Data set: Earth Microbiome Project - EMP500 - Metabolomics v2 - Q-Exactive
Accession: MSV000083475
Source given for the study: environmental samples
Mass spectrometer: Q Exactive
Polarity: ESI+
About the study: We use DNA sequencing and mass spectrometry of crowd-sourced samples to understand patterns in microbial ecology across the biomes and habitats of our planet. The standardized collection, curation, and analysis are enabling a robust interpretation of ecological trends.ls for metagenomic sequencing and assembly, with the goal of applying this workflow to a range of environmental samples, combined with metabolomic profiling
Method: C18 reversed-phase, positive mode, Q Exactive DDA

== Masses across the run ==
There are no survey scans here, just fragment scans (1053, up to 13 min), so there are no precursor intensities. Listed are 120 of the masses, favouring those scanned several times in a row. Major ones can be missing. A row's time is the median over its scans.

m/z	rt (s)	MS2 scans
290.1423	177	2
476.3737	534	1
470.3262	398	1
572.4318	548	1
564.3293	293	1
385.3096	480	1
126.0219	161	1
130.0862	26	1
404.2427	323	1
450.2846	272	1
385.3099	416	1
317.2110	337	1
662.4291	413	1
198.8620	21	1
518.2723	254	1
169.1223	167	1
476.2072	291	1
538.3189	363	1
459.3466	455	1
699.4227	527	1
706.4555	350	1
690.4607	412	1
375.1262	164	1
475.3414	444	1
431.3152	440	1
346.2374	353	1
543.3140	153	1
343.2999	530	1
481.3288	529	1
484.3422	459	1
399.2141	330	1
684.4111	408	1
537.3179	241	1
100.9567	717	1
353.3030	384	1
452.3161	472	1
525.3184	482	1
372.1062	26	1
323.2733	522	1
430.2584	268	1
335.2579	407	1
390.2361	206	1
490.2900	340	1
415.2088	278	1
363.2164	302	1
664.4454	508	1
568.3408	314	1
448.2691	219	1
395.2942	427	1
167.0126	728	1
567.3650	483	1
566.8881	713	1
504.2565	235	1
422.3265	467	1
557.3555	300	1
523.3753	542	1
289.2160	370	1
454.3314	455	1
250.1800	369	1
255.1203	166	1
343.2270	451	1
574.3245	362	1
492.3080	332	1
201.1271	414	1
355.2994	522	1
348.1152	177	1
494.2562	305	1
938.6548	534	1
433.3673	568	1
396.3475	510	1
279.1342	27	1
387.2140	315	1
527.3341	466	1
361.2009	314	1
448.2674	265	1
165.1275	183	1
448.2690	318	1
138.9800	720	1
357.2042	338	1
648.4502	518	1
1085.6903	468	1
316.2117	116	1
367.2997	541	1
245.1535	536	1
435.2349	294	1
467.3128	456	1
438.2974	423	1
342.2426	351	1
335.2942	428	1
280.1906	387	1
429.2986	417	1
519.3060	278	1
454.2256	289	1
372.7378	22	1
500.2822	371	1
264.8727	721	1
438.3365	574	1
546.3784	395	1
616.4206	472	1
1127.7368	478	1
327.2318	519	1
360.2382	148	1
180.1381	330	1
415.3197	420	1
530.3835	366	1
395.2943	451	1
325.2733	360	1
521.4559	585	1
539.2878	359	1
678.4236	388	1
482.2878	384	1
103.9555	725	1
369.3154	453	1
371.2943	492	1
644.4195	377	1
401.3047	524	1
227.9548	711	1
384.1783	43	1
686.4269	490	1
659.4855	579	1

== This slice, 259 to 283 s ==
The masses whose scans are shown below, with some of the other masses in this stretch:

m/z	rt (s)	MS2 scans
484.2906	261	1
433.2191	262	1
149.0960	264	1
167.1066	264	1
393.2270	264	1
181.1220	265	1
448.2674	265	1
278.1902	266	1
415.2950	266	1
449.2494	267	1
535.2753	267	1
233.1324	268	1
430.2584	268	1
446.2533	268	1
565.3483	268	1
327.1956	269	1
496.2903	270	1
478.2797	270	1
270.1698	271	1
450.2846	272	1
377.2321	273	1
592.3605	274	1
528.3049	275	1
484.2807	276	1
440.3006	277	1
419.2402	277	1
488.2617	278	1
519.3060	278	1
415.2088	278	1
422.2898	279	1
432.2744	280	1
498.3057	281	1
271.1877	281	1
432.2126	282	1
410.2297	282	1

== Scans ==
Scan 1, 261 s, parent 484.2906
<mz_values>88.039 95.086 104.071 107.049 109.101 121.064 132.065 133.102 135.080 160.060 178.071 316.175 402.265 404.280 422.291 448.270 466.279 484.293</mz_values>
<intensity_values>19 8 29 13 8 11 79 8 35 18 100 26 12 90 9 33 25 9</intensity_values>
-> Ion formula C25H42NO8+; adduct and structure open.
Assigned peaks: m/z 88.039 C3H6NO2+; m/z 95.086 C7H11+; m/z 104.071 C4H10NO2+; m/z 107.049 C7H7O+; m/z 109.101 C8H13+; m/z 121.064 C8H9O+; m/z 132.065 C5H10NO3+; m/z 135.080 C9H11O+; m/z 160.060 C6H10NO4+; m/z 178.071 C6H12NO5+; m/z 316.175 C15H26NO6+; m/z 404.280 C24H38NO4+; m/z 422.291 C24H40NO5+; m/z 448.270 C25H38NO6+; m/z 466.279 C25H40NO7+; m/z 484.293 precursor

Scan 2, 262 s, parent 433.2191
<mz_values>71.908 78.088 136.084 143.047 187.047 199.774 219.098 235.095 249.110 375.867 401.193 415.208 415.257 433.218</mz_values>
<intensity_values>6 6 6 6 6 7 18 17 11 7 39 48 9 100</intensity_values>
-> Ion C22H34NaO7+, likely [M+Na]+ of C22H34O7; structure open.
Ranked candidates for C22H34O7 [M+Na]+: nigakihemiacetal A, COC1=CC(C)C2CC3OC(O)CC4C(C)(O)C(OC)C(O)C(C2(C)C1=O)C34C 34%; none of these 66%
Assigned peaks: m/z 143.047 C8H8NaO+; m/z 219.098 C11H16NaO3+; m/z 235.095 C11H16NaO4+; m/z 249.110 C12H18NaO4+; m/z 401.193 C21H30NaO6+; m/z 415.208 C22H32NaO6+; m/z 433.218 precursor

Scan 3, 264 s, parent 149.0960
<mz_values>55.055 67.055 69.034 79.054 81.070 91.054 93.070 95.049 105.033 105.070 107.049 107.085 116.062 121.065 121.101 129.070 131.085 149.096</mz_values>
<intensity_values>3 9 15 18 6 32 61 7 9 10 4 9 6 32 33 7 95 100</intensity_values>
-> Ion formula C10H13O+; adduct and structure open.
Assigned peaks: m/z 67.055 C5H7+; m/z 69.034 C4H5O+; m/z 79.054 C6H7+; m/z 81.070 C6H9+; m/z 91.054 C7H7+; m/z 93.070 C7H9+; m/z 95.049 C6H7O+; m/z 105.033 C7H5O+; m/z 105.070 C8H9+; m/z 107.049 C7H7O+; m/z 107.085 C8H11+; m/z 121.065 C8H9O+; m/z 131.085 C10H11+; m/z 149.096 precursor

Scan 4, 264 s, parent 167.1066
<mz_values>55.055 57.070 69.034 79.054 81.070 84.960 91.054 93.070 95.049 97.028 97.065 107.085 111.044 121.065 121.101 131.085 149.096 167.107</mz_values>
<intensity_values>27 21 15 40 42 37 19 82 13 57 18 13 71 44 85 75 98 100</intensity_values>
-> Ion formula C10H15O2+; adduct and structure open.
Assigned peaks: m/z 55.055 C4H7+; m/z 57.070 C4H9+; m/z 69.034 C4H5O+; m/z 79.054 C6H7+; m/z 81.070 C6H9+; m/z 91.054 C7H7+; m/z 93.070 C7H9+; m/z 95.049 C6H7O+; m/z 97.028 C5H5O2+; m/z 97.065 C6H9O+; m/z 107.085 C8H11+; m/z 111.044 C6H7O2+; m/z 121.065 C8H9O+; m/z 131.085 C10H11+; m/z 149.096 C10H13O+; m/z 167.107 precursor

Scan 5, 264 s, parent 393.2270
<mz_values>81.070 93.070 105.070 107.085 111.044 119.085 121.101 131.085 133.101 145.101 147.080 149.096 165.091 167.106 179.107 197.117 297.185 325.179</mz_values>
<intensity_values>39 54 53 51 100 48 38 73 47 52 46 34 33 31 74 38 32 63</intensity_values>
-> Ion formula C22H33O6+; adduct and structure open.
Assigned peaks: m/z 81.070 C6H9+; m/z 93.070 C7H9+; m/z 105.070 C8H9+; m/z 107.085 C8H11+; m/z 111.044 C6H7O2+; m/z 119.085 C9H11+; m/z 131.085 C10H11+; m/z 145.101 C11H13+; m/z 147.080 C10H11O+; m/z 149.096 C10H13O+; m/z 165.091 C10H13O2+; m/z 167.106 C10H15O2+; m/z 179.107 C11H15O2+; m/z 197.117 C11H17O3+; m/z 297.185 C20H25O2+; m/z 325.179 C21H25O3+

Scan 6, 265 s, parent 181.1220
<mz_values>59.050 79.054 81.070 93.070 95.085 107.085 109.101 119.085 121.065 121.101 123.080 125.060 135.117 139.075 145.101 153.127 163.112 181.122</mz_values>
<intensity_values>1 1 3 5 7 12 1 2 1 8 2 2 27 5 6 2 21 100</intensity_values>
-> C11H16O2, seen as [M+H]+. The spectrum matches Dihydroactinidiolide, CC1(C)CCCC2(C)OC(=O)C=C12 (MSI level 2). Stereochemistry is not determined.
Assigned peaks: m/z 59.050 C3H7O+; m/z 79.054 C6H7+; m/z 81.070 C6H9+; m/z 93.070 C7H9+; m/z 95.085 C7H11+; m/z 107.085 C8H11+; m/z 109.101 C8H13+; m/z 119.085 C9H11+; m/z 121.065 C8H9O+; m/z 123.080 C8H11O+; m/z 125.060 C7H9O2+; m/z 139.075 C8H11O2+; m/z 145.101 C11H13+; m/z 153.127 C10H17O+; m/z 163.112 C11H15O+; m/z 181.122 precursor

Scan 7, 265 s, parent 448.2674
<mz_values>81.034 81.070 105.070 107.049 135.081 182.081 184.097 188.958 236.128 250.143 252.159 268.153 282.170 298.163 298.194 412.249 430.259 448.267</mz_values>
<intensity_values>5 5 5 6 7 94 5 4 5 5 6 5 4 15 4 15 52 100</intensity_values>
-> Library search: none. No confident formula. Low-mass fragments fit 135.081 C9H11O+, 107.049 C7H7O+, 81.070 C6H9+, 81.034 C5H5O+.

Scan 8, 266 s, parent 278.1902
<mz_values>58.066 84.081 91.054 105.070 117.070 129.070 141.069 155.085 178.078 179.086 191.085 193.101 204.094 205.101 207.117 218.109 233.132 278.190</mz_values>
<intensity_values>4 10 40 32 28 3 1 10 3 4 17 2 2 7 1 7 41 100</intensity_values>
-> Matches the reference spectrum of Amitriptyline. Formula C20H23N, ion [M+H]+, structure CN(C)CCC=C1c2ccccc2CCc2ccccc21. Regioisomers cannot be ruled out by MS2. Belongs to Dibenzocycloheptenes.
Assigned peaks: m/z 58.066 C3H8N+ dimethyliminium; m/z 84.081 C5H10N+; m/z 91.054 C7H7+ benzyl/tropylium; m/z 105.070 C8H9+; m/z 117.070 C9H9+; m/z 129.070 C10H9+; m/z 141.069 C11H9+; m/z 155.085 C12H11+; m/z 179.086 C14H11+; m/z 191.085 C15H11+; m/z 193.101 C15H13+; m/z 205.101 C16H13+ (piece *C=C1c2ccccc2CCc2ccccc21); m/z 207.117 C16H15+ (piece *C=C1c2ccccc2CCc2ccccc21); m/z 218.109 C17H14+•; m/z 233.132 C18H17+; m/z 278.190 precursor

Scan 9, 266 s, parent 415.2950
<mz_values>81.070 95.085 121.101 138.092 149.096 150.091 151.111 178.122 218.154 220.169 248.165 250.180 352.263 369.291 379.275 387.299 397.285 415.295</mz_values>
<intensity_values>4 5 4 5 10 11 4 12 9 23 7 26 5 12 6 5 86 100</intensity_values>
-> Ion C25H39N2O3+, likely [M+H]+ of C25H38N2O3; structure open.
Assigned peaks: m/z 81.070 C6H9+; m/z 95.085 C7H11+; m/z 138.092 C8H12NO+; m/z 149.096 C10H13O+; m/z 150.091 C9H12NO+; m/z 151.111 C10H15O+; m/z 178.122 C11H16NO+; m/z 218.154 C14H20NO+; m/z 220.169 C14H22NO+; m/z 248.165 C15H22NO2+; m/z 250.180 C15H24NO2+; m/z 352.263 C24H34NO+; m/z 379.275 C25H35N2O+; m/z 397.285 C25H37N2O2+; m/z 415.295 precursor

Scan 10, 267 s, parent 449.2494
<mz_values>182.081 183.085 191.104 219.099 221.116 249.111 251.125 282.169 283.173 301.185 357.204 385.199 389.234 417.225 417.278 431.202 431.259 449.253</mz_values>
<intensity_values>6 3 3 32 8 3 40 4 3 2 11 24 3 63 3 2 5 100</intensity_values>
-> Best ion formula, uncertain: C23H38NaO7+. A better scan would help confirm this.
Assigned peaks: m/z 191.104 C10H16NaO2+; m/z 219.099 C11H16NaO3+; m/z 251.125 C12H20NaO4+; m/z 357.204 C20H30NaO4+; m/z 417.225 C22H34NaO6+; m/z 449.253 precursor

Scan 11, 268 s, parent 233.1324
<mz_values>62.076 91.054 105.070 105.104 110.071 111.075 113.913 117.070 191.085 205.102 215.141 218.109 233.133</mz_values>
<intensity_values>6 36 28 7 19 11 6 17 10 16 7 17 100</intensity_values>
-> Ion formula C18H17+; adduct and structure open.
Ranked candidates: C=CC=C1c2ccccc2CCc2ccccc21 as [M+H]+ 11%; OCCC=C1c2ccccc2CCc2ccccc21 as [M+H-H2O]+ 3%; none of these 86%
Assigned peaks: m/z 91.054 C7H7+; m/z 105.070 C8H9+; m/z 117.070 C9H9+; m/z 191.085 C15H11+; m/z 205.102 C16H13+; m/z 218.109 C17H14+•; m/z 233.133 precursor

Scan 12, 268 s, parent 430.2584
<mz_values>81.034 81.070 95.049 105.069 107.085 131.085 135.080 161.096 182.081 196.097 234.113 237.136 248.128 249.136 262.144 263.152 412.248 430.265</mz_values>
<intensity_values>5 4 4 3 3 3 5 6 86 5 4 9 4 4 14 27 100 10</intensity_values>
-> Ion formula C25H36NO5+; adduct and structure open.
Assigned peaks: m/z 81.034 C5H5O+; m/z 135.080 C9H11O+; m/z 161.096 C11H13O+; m/z 182.081 C9H12NO3+; m/z 196.097 C10H14NO3+; m/z 234.113 C13H16NO3+; m/z 262.144 C15H20NO3+; m/z 263.152 C15H21NO3+•; m/z 412.248 C25H34NO4+

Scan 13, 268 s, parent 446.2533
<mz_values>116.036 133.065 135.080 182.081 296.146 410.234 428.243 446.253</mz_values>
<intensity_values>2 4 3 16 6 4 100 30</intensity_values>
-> Best ion formula, uncertain: C25H36NO6+.
Assigned peaks: m/z 182.081 C9H12NO3+; m/z 428.243 C25H34NO5+; m/z 446.253 precursor

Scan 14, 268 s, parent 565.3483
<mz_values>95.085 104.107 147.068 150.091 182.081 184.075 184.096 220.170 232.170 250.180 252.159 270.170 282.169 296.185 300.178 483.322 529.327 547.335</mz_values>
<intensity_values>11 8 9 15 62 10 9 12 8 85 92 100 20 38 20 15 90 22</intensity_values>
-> Ion C30H49N2O8+, likely [M+H]+ of C30H48N2O8; structure open.
Assigned peaks: m/z 95.085 C7H11+; m/z 104.107 C5H14NO+; m/z 150.091 C9H12NO+; m/z 182.081 C9H12NO3+; m/z 184.075 C12H10NO+; m/z 184.096 C9H14NO3+; m/z 220.170 C14H22NO+; m/z 232.170 C15H22NO+; m/z 250.180 C15H24NO2+; m/z 252.159 C14H22NO3+; m/z 270.170 C14H24NO4+; m/z 296.185 C16H26NO4+; m/z 483.322 C29H43N2O4+; m/z 529.327 C30H45N2O6+

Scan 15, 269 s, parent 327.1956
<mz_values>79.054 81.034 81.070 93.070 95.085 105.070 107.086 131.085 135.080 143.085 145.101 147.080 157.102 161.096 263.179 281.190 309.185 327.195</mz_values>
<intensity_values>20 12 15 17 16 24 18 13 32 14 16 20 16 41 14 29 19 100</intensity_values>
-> Formula only (level 4): ion C21H27O3+; adduct uncertain.
Assigned peaks: m/z 79.054 C6H7+; m/z 81.034 C5H5O+; m/z 81.070 C6H9+; m/z 93.070 C7H9+; m/z 95.085 C7H11+; m/z 105.070 C8H9+; m/z 107.086 C8H11+; m/z 131.085 C10H11+; m/z 135.080 C9H11O+; m/z 143.085 C11H11+; m/z 145.101 C11H13+; m/z 147.080 C10H11O+; m/z 157.102 C12H13+; m/z 161.096 C11H13O+; m/z 263.179 C20H23+; m/z 281.190 C20H25O+; m/z 309.185 C21H25O2+; m/z 327.195 precursor

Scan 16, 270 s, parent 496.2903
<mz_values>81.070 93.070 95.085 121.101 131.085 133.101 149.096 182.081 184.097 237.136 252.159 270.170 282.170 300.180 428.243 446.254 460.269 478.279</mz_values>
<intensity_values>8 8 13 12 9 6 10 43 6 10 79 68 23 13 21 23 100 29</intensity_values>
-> Ion formula C26H42NO8+; adduct and structure open.
Assigned peaks: m/z 81.070 C6H9+; m/z 93.070 C7H9+; m/z 95.085 C7H11+; m/z 131.085 C10H11+; m/z 149.096 C10H13O+; m/z 182.081 C9H12NO3+; m/z 184.097 C9H14NO3+; m/z 237.136 C13H19NO3+•; m/z 252.159 C14H22NO3+; m/z 270.170 C14H24NO4+; m/z 282.170 C15H24NO4+; m/z 300.180 C15H26NO5+; m/z 428.243 C25H34NO5+; m/z 446.254 C25H36NO6+; m/z 460.269 C26H38NO6+; m/z 478.279 C26H40NO7+

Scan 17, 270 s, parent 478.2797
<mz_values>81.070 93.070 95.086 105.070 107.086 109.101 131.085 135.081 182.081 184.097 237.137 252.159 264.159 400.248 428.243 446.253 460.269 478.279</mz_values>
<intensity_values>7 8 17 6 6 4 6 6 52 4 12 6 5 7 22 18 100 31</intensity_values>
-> Ion formula C26H40NO7+; adduct and structure open.
Assigned peaks: m/z 81.070 C6H9+; m/z 93.070 C7H9+; m/z 95.086 C7H11+; m/z 105.070 C8H9+; m/z 107.086 C8H11+; m/z 109.101 C8H13+; m/z 131.085 C10H11+; m/z 135.081 C9H11O+; m/z 182.081 C9H12NO3+; m/z 184.097 C9H14NO3+; m/z 237.137 C13H19NO3+•; m/z 252.159 C14H22NO3+; m/z 264.159 C15H22NO3+; m/z 400.248 C24H34NO4+; m/z 428.243 C25H34NO5+; m/z 446.253 C25H36NO6+; m/z 460.269 C26H38NO6+; m/z 478.279 precursor

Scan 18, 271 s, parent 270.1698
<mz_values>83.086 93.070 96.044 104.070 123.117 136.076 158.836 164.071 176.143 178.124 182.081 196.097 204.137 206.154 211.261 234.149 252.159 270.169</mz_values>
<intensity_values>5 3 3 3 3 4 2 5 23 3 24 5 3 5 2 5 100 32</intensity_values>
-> Ion formula C14H24NO4+; adduct and structure open.
Assigned peaks: m/z 83.086 C6H11+; m/z 176.143 C12H18N+; m/z 182.081 C9H12NO3+; m/z 196.097 C10H14NO3+; m/z 206.154 C13H20NO+; m/z 234.149 C14H20NO2+; m/z 252.159 C14H22NO3+; m/z 270.169 precursor

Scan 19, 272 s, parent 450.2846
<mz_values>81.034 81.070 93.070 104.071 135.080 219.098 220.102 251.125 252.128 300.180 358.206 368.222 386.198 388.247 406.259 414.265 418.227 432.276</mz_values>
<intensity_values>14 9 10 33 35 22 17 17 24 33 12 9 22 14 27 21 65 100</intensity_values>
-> Ion formula C25H40NO6+; adduct and structure open.
Assigned peaks: m/z 81.034 C5H5O+; m/z 81.070 C6H9+; m/z 93.070 C7H9+; m/z 104.071 C4H10NO2+; m/z 135.080 C9H11O+; m/z 300.180 C15H26NO5+; m/z 368.222 C23H30NO3+; m/z 406.259 C23H36NO5+; m/z 414.265 C25H36NO4+; m/z 432.276 C25H38NO5+

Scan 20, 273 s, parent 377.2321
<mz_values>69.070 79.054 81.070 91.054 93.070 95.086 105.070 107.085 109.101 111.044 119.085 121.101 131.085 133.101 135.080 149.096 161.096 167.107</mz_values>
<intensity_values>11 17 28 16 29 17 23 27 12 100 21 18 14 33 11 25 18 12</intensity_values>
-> Ion C22H33O5+, likely [M+H]+ of C22H32O5; structure open.
Assigned peaks: m/z 69.070 C5H9+; m/z 79.054 C6H7+; m/z 81.070 C6H9+; m/z 91.054 C7H7+; m/z 93.070 C7H9+; m/z 95.086 C7H11+; m/z 105.070 C8H9+; m/z 107.085 C8H11+; m/z 109.101 C8H13+; m/z 111.044 C6H7O2+; m/z 119.085 C9H11+; m/z 131.085 C10H11+; m/z 135.080 C9H11O+; m/z 149.096 C10H13O+; m/z 161.096 C11H13O+; m/z 167.107 C10H15O2+

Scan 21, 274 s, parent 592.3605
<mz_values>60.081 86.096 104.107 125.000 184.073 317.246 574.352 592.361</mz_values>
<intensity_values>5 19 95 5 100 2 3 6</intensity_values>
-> Best ion formula, uncertain: C29H55NO9P+.
Assigned peaks: m/z 60.081 C3H10N+; m/z 86.096 C5H12N+; m/z 104.107 C5H14NO+; m/z 125.000 C2H6O4P+; m/z 184.073 C5H15NO4P+; m/z 592.361 precursor

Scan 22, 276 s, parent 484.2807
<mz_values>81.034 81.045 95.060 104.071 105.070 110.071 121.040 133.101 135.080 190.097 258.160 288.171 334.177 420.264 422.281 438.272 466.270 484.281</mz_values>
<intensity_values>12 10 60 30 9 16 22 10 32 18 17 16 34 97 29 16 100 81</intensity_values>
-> Ion C27H38N3O5+, likely [M+H]+ of C27H37N3O5; structure open. Likely class: Carboxylic acids and derivatives.
Assigned peaks: m/z 81.034 C5H5O+; m/z 81.045 C4H5N2+; m/z 95.060 C5H7N2+; m/z 104.071 C4H10NO2+; m/z 105.070 C8H9+; m/z 110.071 C5H8N3+; m/z 121.040 C6H5N2O+; m/z 135.080 C9H11O+; m/z 190.097 C10H12N3O+; m/z 258.160 C15H20N3O+; m/z 288.171 C16H22N3O2+; m/z 334.177 C17H24N3O4+; m/z 420.264 C26H34N3O2+; m/z 422.281 C26H36N3O2+; m/z 466.270 C27H36N3O4+; m/z 484.281 precursor

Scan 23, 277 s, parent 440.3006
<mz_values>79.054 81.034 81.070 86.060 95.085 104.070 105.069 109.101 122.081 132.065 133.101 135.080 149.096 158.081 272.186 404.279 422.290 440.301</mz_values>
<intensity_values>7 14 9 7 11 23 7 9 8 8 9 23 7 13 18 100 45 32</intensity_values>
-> Ion C24H42NO6+, likely [M+H]+ of C24H41NO6; structure open.
Assigned peaks: m/z 79.054 C6H7+; m/z 81.034 C5H5O+; m/z 81.070 C6H9+; m/z 86.060 C4H8NO+; m/z 95.085 C7H11+; m/z 104.070 C4H10NO2+; m/z 105.069 C8H9+; m/z 109.101 C8H13+; m/z 122.081 C4H12NO3+; m/z 132.065 C5H10NO3+; m/z 135.080 C9H11O+; m/z 149.096 C10H13O+; m/z 158.081 C7H12NO3+; m/z 272.186 C14H26NO4+; m/z 404.279 C24H38NO4+; m/z 422.290 C24H40NO5+; m/z 440.301 precursor

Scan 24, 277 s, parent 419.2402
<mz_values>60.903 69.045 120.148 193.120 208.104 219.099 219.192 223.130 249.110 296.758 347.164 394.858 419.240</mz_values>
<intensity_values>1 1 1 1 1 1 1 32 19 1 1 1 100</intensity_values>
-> Ion C22H36NaO6+, likely [M+Na]+ of C22H36O6; structure open.
Assigned peaks: m/z 193.120 C10H18NaO2+; m/z 219.099 C11H16NaO3+; m/z 223.130 C11H20NaO3+; m/z 249.110 C12H18NaO4+; m/z 419.240 precursor

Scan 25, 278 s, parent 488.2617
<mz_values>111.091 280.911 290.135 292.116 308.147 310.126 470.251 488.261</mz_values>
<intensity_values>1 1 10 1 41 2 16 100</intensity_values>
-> Ion C25H39NNaO7+, likely [M+Na]+ of C25H39NO7; structure open.
Assigned peaks: m/z 290.135 C14H21NNaO4+; m/z 308.147 C14H23NNaO5+; m/z 310.126 C13H21NNaO6+; m/z 470.251 C25H37NNaO6+; m/z 488.261 precursor

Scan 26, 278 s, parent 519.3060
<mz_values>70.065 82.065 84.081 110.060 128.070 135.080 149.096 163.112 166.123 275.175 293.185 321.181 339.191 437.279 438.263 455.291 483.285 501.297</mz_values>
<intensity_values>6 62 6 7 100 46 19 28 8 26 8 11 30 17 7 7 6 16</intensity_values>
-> Ion C28H43N2O7+, likely [M+H]+ of C28H42N2O7; structure open.
Assigned peaks: m/z 70.065 C4H8N+; m/z 82.065 C5H8N+; m/z 84.081 C5H10N+; m/z 110.060 C6H8NO+; m/z 128.070 C6H10NO2+; m/z 135.080 C9H11O+; m/z 149.096 C10H13O+; m/z 163.112 C11H15O+; m/z 166.123 C10H16NO+; m/z 275.175 C16H23N2O2+; m/z 293.185 C16H25N2O3+; m/z 321.181 C17H25N2O4+; m/z 339.191 C17H27N2O5+; m/z 437.279 C27H37N2O3+; m/z 438.263 C27H36NO4+; m/z 455.291 C27H39N2O4+; m/z 483.285 C28H39N2O5+; m/z 501.297 C28H41N2O6+

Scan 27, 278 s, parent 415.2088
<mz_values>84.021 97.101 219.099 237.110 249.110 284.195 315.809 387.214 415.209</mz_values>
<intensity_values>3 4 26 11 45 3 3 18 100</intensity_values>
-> Ion formula C22H32NaO6+; adduct and structure open.
Assigned peaks: m/z 97.101 C7H13+; m/z 219.099 C11H16NaO3+; m/z 237.110 C11H18NaO4+; m/z 249.110 C12H18NaO4+; m/z 387.214 C21H32NaO5+; m/z 415.209 precursor

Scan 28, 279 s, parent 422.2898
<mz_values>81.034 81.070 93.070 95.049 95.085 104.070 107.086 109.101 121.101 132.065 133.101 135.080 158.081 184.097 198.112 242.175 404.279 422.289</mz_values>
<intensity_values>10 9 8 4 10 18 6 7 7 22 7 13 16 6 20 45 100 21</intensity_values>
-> Appears at about the same time as scan 23, and the two masses fit one molecule, C24H41NO6, as [M+H]+ there and [M+H-H2O]+ here. The ion is then C24H40NO5+.
Assigned peaks: m/z 81.034 C5H5O+; m/z 81.070 C6H9+; m/z 93.070 C7H9+; m/z 95.049 C6H7O+; m/z 95.085 C7H11+; m/z 104.070 C4H10NO2+; m/z 107.086 C8H11+; m/z 109.101 C8H13+; m/z 132.065 C5H10NO3+; m/z 135.080 C9H11O+; m/z 158.081 C7H12NO3+; m/z 184.097 C9H14NO3+; m/z 198.112 C10H16NO3+; m/z 242.175 C13H24NO3+; m/z 404.279 C24H38NO4+; m/z 422.289 precursor

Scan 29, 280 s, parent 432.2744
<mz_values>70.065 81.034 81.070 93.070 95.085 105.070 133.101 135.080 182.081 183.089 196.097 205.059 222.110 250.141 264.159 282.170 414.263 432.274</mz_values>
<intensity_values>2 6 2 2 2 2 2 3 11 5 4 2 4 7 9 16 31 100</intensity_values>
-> Ion C25H38NO5+, likely [M+H]+ of C25H37NO5; structure open.
Assigned peaks: m/z 70.065 C4H8N+; m/z 81.034 C5H5O+; m/z 81.070 C6H9+; m/z 93.070 C7H9+; m/z 95.085 C7H11+; m/z 105.070 C8H9+; m/z 135.080 C9H11O+; m/z 182.081 C9H12NO3+; m/z 183.089 C9H13NO3+•; m/z 196.097 C10H14NO3+; m/z 264.159 C15H22NO3+; m/z 282.170 C15H24NO4+; m/z 414.263 C25H36NO4+; m/z 432.274 precursor

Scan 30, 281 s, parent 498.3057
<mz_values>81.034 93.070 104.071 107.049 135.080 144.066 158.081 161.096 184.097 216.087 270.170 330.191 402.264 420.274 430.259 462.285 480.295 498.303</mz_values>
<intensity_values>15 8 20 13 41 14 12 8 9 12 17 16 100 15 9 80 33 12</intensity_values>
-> Ion formula C26H44NO8+; adduct and structure open.
Assigned peaks: m/z 81.034 C5H5O+; m/z 93.070 C7H9+; m/z 104.071 C4H10NO2+; m/z 107.049 C7H7O+; m/z 135.080 C9H11O+; m/z 144.066 C6H10NO3+; m/z 158.081 C7H12NO3+; m/z 161.096 C11H13O+; m/z 184.097 C9H14NO3+; m/z 216.087 C9H14NO5+; m/z 270.170 C14H24NO4+; m/z 330.191 C16H28NO6+; m/z 402.264 C24H36NO4+; m/z 420.274 C24H38NO5+; m/z 430.259 C25H36NO5+; m/z 462.285 C26H40NO6+; m/z 480.295 C26H42NO7+; m/z 498.303 precursor

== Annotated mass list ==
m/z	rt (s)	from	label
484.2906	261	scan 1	C25H42NO8+
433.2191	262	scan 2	probably C22H34O7 [M+Na]+
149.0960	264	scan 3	C10H13O+
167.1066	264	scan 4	C10H15O2+
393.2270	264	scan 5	C22H33O6+
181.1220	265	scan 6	putatively Dihydroactinidiolide, C11H16O2 [M+H]+
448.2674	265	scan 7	not assigned
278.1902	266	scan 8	putatively Amitriptyline, C20H23N [M+H]+
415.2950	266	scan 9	probably C25H38N2O3 [M+H]+
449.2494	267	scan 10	tentatively C23H38NaO7+
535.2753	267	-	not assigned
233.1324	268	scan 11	C18H17+
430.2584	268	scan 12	C25H36NO5+
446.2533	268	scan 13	tentatively C25H36NO6+
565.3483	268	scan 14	probably C30H48N2O8 [M+H]+
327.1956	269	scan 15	C21H27O3+
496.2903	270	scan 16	C26H42NO8+
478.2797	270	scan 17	C26H40NO7+
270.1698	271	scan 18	C14H24NO4+
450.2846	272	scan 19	C25H40NO6+
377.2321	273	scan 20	probably C22H32O5 [M+H]+
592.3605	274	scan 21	tentatively C29H55NO9P+
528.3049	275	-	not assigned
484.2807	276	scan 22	probably C27H37N3O5 [M+H]+
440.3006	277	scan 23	probably C24H41NO6 [M+H]+
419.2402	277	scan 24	probably C22H36O6 [M+Na]+
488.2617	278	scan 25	probably C25H39NO7 [M+Na]+
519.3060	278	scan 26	probably C28H42N2O7 [M+H]+
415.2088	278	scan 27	C22H32NaO6+
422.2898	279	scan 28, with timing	probably [M+H-H2O]+ of the molecule that gives 440.3006 (C24H41NO6)
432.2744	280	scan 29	probably C25H37NO5 [M+H]+
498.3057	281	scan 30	C26H44NO8+
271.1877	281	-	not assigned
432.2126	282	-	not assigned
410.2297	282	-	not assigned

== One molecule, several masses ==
- At 277 s, 2 masses probably come from one molecule, C24H41NO6: 440.3006 [M+H]+ and 422.2898 [M+H-H2O]+.